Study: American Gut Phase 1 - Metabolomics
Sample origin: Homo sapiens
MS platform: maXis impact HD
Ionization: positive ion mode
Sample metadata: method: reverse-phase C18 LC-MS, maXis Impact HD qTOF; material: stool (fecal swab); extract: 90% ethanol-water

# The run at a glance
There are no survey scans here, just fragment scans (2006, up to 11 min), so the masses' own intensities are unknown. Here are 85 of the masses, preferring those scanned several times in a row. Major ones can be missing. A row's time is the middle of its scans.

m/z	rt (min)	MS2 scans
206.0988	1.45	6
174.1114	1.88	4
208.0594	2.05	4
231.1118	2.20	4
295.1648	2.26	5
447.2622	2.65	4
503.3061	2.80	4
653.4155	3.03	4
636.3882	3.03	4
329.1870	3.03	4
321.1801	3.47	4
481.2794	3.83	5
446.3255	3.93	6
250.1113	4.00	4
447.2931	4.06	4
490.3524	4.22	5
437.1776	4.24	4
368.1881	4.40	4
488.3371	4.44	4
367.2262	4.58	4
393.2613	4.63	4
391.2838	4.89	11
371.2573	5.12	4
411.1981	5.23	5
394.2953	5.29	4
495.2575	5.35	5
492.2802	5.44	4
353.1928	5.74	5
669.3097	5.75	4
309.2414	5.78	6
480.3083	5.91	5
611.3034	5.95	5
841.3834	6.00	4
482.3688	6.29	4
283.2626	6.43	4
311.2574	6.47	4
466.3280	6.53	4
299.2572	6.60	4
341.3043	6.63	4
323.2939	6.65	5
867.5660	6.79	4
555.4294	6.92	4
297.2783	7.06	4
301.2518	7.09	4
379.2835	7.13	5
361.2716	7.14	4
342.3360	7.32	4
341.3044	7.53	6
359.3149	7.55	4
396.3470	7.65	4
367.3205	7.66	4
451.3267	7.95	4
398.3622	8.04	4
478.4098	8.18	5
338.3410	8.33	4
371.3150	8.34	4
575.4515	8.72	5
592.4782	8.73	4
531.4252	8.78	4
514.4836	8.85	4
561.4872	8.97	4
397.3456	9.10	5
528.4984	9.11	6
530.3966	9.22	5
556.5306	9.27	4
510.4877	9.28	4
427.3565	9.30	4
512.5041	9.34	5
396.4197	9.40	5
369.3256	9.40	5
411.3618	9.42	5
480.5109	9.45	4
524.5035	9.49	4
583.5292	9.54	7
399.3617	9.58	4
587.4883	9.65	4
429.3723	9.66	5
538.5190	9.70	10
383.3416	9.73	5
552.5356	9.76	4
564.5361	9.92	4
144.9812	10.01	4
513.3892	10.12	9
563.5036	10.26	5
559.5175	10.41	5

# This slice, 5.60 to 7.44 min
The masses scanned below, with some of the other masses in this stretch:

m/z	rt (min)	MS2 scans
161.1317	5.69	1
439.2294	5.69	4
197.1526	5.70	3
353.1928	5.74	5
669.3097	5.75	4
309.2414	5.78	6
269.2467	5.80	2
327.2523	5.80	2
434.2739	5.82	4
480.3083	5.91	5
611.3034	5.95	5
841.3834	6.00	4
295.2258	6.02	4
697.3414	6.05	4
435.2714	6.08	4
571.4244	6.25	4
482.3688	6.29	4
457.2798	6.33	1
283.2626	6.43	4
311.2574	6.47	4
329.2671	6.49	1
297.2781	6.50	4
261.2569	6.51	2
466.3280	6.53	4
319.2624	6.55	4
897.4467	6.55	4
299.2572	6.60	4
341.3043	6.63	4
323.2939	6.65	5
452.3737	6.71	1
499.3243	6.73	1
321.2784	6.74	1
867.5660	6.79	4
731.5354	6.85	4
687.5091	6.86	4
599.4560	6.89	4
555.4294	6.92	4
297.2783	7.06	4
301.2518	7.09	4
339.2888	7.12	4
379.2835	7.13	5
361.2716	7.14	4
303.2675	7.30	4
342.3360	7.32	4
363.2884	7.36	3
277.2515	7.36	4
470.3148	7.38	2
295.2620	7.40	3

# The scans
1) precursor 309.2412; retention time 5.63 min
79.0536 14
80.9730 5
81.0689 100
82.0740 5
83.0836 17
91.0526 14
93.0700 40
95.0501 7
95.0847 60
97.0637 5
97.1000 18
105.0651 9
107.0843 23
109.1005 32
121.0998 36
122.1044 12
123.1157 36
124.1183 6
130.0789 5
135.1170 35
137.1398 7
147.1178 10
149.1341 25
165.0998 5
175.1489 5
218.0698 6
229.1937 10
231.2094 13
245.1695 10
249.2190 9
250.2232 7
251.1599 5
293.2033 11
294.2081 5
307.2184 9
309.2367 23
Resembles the [M+H-H2O]+ spectrum of Avocadene 1-acetate (C=CCCCCCCCCCCCC(O)CC(O)COC(C)=O, m/z 311.2581); the precursor differs by -H2. 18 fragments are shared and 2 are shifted. That gives C19H33O3+. The scaffold is a hypothesis.
Peak formulas, by exact mass: 79.0536 C6H7+ | 81.0689 C6H9+ | 83.0836 C6H11+ | 91.0526 C7H7+ | 93.0700 C7H9+ | 95.0847 C7H11+ | 97.0637 C6H9O+ | 97.1000 C7H13+ | 107.0843 C8H11+ | 109.1005 C8H13+ | 121.0998 C9H13+ loss of C10H20O3 | 123.1157 C9H15+ loss of C10H18O3 | 135.1170 C10H15+ loss of C9H18O3 | 231.2094 C17H27+ loss of C2H6O3 | 249.2190 C17H29O+ loss of C2H4O2

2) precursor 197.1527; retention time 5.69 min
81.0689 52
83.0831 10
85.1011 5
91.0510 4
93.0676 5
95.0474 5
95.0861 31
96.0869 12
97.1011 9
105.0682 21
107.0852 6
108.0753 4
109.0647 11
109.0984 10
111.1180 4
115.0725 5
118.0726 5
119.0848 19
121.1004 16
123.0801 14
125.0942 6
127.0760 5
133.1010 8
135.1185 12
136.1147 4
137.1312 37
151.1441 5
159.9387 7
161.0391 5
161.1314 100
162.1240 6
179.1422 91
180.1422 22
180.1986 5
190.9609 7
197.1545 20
The ion is C12H21O2+. Estimated probability 1.00.
Peak formulas, by exact mass: 81.0689 C6H9+ loss of C6H12O2 | 85.1011 C6H13+ loss of C6H8O2 | 95.0474 C6H7O+ loss of C6H14O | 95.0861 C7H11+ loss of C5H10O2 | 97.1011 C7H13+ loss of C5H8O2 | 105.0682 C8H9+ | 107.0852 C8H11+ loss of C4H10O2 | 109.0647 C7H9O+ loss of C5H12O | 119.0848 C9H11+ | 121.1004 C9H13+ loss of C3H8O2 | 123.0801 C8H11O+ loss of C4H10O | 125.0942 C8H13O+ loss of C4H8O | 127.0760 C7H11O2+ loss of C5H10 | 133.1010 C10H13+ | 137.1312 C10H17+ loss of C2H4O2 | 161.1314 C12H17+ loss of 2 H2O | 179.1422 C12H19O+ loss of H2O | 197.1545 C12H21O2+ precursor

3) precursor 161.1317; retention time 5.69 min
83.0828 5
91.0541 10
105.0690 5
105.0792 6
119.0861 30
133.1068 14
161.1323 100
The ion is C12H17+. Estimated probability 0.90.
Peak formulas, by exact mass: 91.0541 C7H7+ loss of C5H10 | 105.0690 C8H9+ loss of C4H8 | 119.0861 C9H11+ loss of C3H6 | 161.1323 C12H17+ precursor

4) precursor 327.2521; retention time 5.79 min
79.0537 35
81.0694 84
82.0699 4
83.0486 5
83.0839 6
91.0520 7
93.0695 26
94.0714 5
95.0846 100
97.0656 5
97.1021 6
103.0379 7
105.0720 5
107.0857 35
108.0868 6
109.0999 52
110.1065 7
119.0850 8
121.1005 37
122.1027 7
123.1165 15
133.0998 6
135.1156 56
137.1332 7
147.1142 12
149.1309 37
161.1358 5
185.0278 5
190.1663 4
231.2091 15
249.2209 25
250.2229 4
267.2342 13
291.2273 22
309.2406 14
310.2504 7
Likely formula C19H34O4 ([M+H]+, ion C19H35O4+). Estimated probability 0.82. Likely class: Fatty Acyls.
Peak formulas, by exact mass: 79.0537 C6H7+ | 81.0694 C6H9+ | 83.0486 C5H7O+ | 83.0839 C6H11+ | 93.0695 C7H9+ | 95.0846 C7H11+ | 97.0656 C6H9O+ | 97.1021 C7H13+ | 103.0379 C4H7O3+ | 107.0857 C8H11+ | 109.0999 C8H13+ | 119.0850 C9H11+ | 121.1005 C9H13+ | 123.1165 C9H15+ | 133.0998 C10H13+ | 135.1156 C10H15+ loss of C9H20O4 | 137.1332 C10H17+ loss of C9H18O4 | 149.1309 C11H17+ loss of C8H18O4 | 231.2091 C17H27+ | 249.2209 C17H29O+ loss of C2H6O3 | 309.2406 C19H33O3+ loss of H2O

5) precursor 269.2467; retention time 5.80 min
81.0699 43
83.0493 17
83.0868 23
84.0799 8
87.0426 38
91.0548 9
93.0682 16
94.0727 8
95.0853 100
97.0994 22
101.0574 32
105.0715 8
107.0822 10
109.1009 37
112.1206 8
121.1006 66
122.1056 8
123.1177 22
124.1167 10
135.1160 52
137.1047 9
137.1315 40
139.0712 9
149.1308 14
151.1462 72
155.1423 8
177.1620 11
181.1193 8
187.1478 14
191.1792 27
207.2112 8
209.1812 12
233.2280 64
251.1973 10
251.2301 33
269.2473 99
The ion is C17H33O2+. Estimated probability 1.00.
Peak formulas, by exact mass: 81.0699 C6H9+ loss of C11H24O2 | 83.0493 C5H7O+ loss of C12H26O | 87.0426 C4H7O2+ loss of C13H26 | 91.0548 C7H7+ | 93.0682 C7H9+ | 95.0853 C7H11+ loss of C10H22O2 | 97.0994 C7H13+ loss of C10H20O2 | 109.1009 C8H13+ loss of C9H20O2 | 121.1006 C9H13+ | 135.1160 C10H15+ | 137.1315 C10H17+ loss of C7H16O2 | 151.1462 C11H19+ loss of C6H14O2 | 155.1423 C10H19O+ loss of C7H14O | 191.1792 C14H23+ | 207.2112 C15H27+ loss of C2H6O2 | 269.2473 C17H33O2+ precursor

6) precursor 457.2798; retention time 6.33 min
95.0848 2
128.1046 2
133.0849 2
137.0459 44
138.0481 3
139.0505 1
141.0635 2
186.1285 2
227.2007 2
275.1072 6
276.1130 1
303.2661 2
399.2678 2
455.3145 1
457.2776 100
Ion formula probably C25H37N4O4+. Estimated probability 0.58.
Candidates for C25H36N4O4 [M+H]+, with the chance of each: CC(C)=CCCC(C)=CCCC(C)=CCn1cnc2c(ncn2C2CC(O)C(CO)O2)c1=O 0.38 | none of these 0.62
Peak formulas, by exact mass: 137.0459 C5H5N4O+ | 141.0635 C6H9N2O2+ | 303.2661 C21H35O+ loss of C4H2N4O3 | 457.2776 C25H37N4O4+ precursor

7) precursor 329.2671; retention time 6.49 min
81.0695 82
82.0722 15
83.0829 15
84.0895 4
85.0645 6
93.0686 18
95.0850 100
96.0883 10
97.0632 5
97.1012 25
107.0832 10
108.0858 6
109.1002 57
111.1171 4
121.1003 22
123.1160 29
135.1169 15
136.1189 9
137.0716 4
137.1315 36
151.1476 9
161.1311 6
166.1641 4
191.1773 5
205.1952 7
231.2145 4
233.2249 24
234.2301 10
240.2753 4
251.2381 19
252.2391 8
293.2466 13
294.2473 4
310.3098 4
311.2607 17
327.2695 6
Likely formula C19H36O4 ([M+H]+, ion C19H37O4+). Estimated probability 0.81. Likely class: Fatty Acyls.
Candidates for C19H36O4 [M+H]+, with the chance of each: Avocadene 1-acetate, C=CCCCCCCCCCCCC(O)CC(O)COC(C)=O 0.24 | [(3R,5R)-1,3-dihydroxyheptadec-16-en-5-yl] acetate, C=CCCCCCCCCCCC(CC(O)CCO)OC(C)=O 0.06 | 3,5-dihydroxyheptadec-16-enyl acetate, C=CCCCCCCCCCCC(O)CC(O)CCOC(C)=O 0.03 | none of these 0.67
Peak formulas, by exact mass: 81.0695 C6H9+ | 85.0645 C5H9O+ | 93.0686 C7H9+ | 95.0850 C7H11+ | 97.0632 C6H9O+ | 97.1012 C7H13+ | 109.1002 C8H13+ | 111.1171 C8H15+ | 121.1003 C9H13+ | 123.1160 C9H15+ | 135.1169 C10H15+ | 137.1315 C10H17+ loss of C9H20O4 | 151.1476 C11H19+ loss of C8H18O4 | 161.1311 C12H17+ | 233.2249 C17H29+ | 293.2466 C19H33O2+ loss of 2 H2O

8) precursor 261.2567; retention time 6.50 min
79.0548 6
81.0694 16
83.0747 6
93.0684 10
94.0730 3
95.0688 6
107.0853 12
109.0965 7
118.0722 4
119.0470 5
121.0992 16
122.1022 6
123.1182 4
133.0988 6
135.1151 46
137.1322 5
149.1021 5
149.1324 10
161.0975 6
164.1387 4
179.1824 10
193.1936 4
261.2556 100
The ion is C19H33+. Estimated probability 0.96.
Peak formulas, by exact mass: 79.0548 C6H7+ loss of C13H26 | 81.0694 C6H9+ loss of C13H24 | 93.0684 C7H9+ loss of C12H24 | 107.0853 C8H11+ loss of C11H22 | 121.0992 C9H13+ loss of C10H20 | 135.1151 C10H15+ loss of C9H18 | 137.1322 C10H17+ loss of C9H16 | 149.1324 C11H17+ loss of C8H16 | 193.1936 C14H25+ loss of C5H8 | 261.2556 C19H33+ precursor

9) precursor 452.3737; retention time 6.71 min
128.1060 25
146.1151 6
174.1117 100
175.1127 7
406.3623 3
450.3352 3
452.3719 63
Ion formula probably C27H50NO4+. Estimated probability 0.66.
Peak formulas, by exact mass: 128.1060 C7H14NO+ | 174.1117 C8H16NO3+ | 452.3719 C27H50NO4+ precursor

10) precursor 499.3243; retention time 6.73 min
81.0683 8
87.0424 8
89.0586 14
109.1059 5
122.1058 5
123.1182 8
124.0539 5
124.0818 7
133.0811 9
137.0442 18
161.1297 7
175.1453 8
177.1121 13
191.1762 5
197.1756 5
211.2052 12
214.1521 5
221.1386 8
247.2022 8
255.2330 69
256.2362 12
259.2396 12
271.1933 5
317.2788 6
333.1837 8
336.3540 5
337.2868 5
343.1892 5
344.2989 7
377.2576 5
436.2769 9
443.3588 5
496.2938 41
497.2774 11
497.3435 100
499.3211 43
Low-mass fragments fit 89.0586 C4H9O2+, 87.0424 C4H7O2+. No formula scored well. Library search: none.

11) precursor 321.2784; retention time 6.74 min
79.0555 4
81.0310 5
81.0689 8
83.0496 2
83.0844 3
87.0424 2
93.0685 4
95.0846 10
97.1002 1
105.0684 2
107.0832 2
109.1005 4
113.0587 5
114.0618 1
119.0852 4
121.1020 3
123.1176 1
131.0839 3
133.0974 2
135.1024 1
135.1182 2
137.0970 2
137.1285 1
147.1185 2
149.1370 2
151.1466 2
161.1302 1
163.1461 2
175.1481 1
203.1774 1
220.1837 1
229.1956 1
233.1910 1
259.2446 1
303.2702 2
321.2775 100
Likely formula C21H36O2 ([M+H]+, ion C21H37O2+). Estimated probability 0.84.
Peak formulas, by exact mass: 81.0689 C6H9+ | 83.0496 C5H7O+ | 83.0844 C6H11+ | 87.0424 C4H7O2+ | 93.0685 C7H9+ | 95.0846 C7H11+ | 97.1002 C7H13+ | 105.0684 C8H9+ | 109.1005 C8H13+ | 113.0587 C6H9O2+ | 119.0852 C9H11+ | 131.0839 C10H11+ | 151.1466 C11H19+ loss of C10H18O2 | 161.1302 C12H17+ loss of C9H20O2 | 163.1461 C12H19+ loss of C9H18O2 | 175.1481 C13H19+ loss of C8H18O2 | 203.1774 C15H23+ loss of C6H14O2 | 321.2775 C21H37O2+ precursor

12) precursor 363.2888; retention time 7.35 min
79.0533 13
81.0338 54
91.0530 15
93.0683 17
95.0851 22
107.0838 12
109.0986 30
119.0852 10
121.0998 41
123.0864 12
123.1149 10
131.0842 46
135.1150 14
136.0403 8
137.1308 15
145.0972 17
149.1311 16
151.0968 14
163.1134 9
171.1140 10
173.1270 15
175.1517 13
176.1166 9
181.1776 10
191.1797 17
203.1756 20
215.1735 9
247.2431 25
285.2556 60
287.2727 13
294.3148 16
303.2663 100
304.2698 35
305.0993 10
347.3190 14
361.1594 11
Ion formula probably C23H39O3+. Estimated probability 0.82.
Candidates for C23H38O3 [M+H]+, with the chance of each: CCC1(C)C(C(C)=O)CCC1C1CCC2CC(OC(C)=O)CCC2(C)C1 0.14 | CC(=O)OC1CC2C3CCC4CCCCC4(C)C3CCC2(C)C1C(C)O 0.10 | CC(=O)OCCC1(O)CCC2C3CCC4CCCCC4(C)C3CCC21C 0.05 | none of these 0.71
Peak formulas, by exact mass: 79.0533 C6H7+ | 81.0338 C5H5O+ | 91.0530 C7H7+ | 93.0683 C7H9+ | 95.0851 C7H11+ | 107.0838 C8H11+ | 119.0852 C9H11+ | 121.0998 C9H13+ | 123.1149 C9H15+ | 131.0842 C10H11+ | 135.1150 C10H15+ | 137.1308 C10H17+ | 149.1311 C11H17+ | 191.1797 C14H23+ loss of C9H16O3 | 285.2556 C21H33+ loss of C2H6O3 | 287.2727 C21H35+ loss of C2H4O3 | 303.2663 C21H35O+ loss of C2H4O2

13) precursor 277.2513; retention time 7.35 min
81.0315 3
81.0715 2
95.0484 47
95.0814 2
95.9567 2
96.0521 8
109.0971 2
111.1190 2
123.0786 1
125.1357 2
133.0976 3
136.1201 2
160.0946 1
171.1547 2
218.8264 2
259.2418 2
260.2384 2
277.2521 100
The ion is C19H33O+. A better scan would help confirm this. Estimated probability 0.91.
Candidates for C19H32O [M+H]+, with the chance of each: 10-methyldodecoxybenzene, CCC(C)CCCCCCCCCOc1ccccc1 0.12 | 1-decoxy-4-propan-2-ylbenzene, CCCCCCCCCCOc1ccc(C(C)C)cc1 0.03 | none of these 0.85
Peak formulas, by exact mass: 95.0484 C6H7O+ loss of C13H26 | 259.2418 C19H31+ loss of H2O | 277.2521 C19H33O+ precursor

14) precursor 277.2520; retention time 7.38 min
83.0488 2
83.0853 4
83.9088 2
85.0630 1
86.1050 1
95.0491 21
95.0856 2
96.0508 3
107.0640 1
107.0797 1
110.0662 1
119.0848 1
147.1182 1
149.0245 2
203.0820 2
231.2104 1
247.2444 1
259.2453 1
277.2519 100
Ion formula probably C19H33O+. Estimated probability 0.86.
Peak formulas, by exact mass: 83.0488 C5H7O+ loss of C14H26 | 83.0853 C6H11+ loss of C13H22O | 95.0491 C6H7O+ loss of C13H26 | 95.0856 C7H11+ loss of C12H22O | 119.0848 C9H11+ loss of C10H22O | 231.2104 C17H27+ loss of C2H6O | 277.2519 C19H33O+ precursor

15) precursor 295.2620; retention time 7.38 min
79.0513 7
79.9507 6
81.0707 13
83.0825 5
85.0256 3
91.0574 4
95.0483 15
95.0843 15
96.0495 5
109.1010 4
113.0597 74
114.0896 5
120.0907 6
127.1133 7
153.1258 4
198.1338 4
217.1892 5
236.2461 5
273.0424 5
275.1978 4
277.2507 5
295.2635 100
The ion is C19H35O2+. A better scan would help confirm this. Estimated probability 0.97.
Peak formulas, by exact mass: 81.0707 C6H9+ | 95.0483 C6H7O+ | 95.0843 C7H11+ | 109.1010 C8H13+ loss of C11H22O2 | 113.0597 C6H9O2+ loss of C13H26 | 153.1258 C10H17O+ loss of C9H18O | 277.2507 C19H33O+ loss of H2O | 295.2635 C19H35O2+ precursor

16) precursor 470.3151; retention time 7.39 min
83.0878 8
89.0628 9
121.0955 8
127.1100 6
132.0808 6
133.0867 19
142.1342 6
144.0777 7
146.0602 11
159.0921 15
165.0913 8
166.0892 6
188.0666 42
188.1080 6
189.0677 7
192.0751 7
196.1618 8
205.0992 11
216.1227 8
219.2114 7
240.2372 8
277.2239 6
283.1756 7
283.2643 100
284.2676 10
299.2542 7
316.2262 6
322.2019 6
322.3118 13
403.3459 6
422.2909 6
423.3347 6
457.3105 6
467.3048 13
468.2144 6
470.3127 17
Ion formula probably C25H44NO7+. A better scan would help confirm this.

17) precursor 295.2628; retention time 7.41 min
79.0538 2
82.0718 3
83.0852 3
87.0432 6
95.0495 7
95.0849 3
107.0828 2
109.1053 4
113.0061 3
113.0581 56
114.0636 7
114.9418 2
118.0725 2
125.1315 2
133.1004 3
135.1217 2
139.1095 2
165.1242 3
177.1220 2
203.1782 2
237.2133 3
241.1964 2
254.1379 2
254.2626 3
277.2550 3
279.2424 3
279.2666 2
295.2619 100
The ion is C19H35O2+. A better scan would help confirm this. Estimated probability 0.97.
Peak formulas, by exact mass: 83.0852 C6H11+ | 87.0432 C4H7O2+ | 95.0495 C6H7O+ | 95.0849 C7H11+ | 113.0581 C6H9O2+ loss of C13H26 | 125.1315 C9H17+ loss of C10H18O2 | 133.1004 C10H13+ | 295.2619 C19H35O2+ precursor

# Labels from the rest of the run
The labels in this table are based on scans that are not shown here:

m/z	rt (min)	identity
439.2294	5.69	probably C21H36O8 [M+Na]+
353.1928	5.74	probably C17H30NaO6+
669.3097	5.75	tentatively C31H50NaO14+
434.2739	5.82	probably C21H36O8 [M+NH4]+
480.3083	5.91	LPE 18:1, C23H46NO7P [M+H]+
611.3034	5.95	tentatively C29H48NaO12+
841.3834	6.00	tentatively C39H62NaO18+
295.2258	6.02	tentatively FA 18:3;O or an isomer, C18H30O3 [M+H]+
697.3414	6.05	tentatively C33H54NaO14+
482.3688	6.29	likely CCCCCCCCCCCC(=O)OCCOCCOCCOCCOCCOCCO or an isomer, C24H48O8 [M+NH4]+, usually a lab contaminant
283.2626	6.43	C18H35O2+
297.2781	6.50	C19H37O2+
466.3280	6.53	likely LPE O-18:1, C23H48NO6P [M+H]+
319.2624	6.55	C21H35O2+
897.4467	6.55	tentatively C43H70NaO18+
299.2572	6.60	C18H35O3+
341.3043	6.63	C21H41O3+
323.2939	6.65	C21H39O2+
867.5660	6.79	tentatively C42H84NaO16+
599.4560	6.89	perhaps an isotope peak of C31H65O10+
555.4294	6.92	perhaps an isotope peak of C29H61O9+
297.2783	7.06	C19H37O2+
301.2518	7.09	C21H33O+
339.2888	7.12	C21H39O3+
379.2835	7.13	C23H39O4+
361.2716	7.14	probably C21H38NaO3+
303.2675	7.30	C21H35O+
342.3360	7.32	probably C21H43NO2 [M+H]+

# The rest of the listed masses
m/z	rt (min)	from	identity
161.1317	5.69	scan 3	C12H17+
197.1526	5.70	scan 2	C12H21O2+
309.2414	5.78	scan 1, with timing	probably [M+H-H2O]+ of the molecule that gives 327.2523 (C19H34O4)
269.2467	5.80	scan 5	C17H33O2+
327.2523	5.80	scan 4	probably C19H34O4 [M+H]+
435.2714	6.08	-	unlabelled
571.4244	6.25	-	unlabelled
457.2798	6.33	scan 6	tentatively C25H37N4O4+
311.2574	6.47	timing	probably [M+H-H2O]+ of the molecule that gives 329.2671 (C19H36O4)
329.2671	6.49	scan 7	probably C19H36O4 [M+H]+
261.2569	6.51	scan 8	C19H33+
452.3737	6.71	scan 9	tentatively C27H50NO4+
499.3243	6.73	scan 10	unlabelled
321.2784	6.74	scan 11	probably C21H36O2 [M+H]+
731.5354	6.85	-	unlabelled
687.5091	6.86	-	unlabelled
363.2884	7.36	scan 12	tentatively C23H39O3+
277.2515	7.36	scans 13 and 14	probably C19H33O+
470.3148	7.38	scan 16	tentatively C25H44NO7+
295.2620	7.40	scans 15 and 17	probably C19H35O2+

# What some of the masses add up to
- At 5.80 min, 2 masses probably come from one molecule, C19H34O4: 327.2523 [M+H]+ and 309.2414 [M+H-H2O]+.
- At 6.49 min, 2 masses probably come from one molecule, C19H36O4: 329.2671 [M+H]+ and 311.2574 [M+H-H2O]+.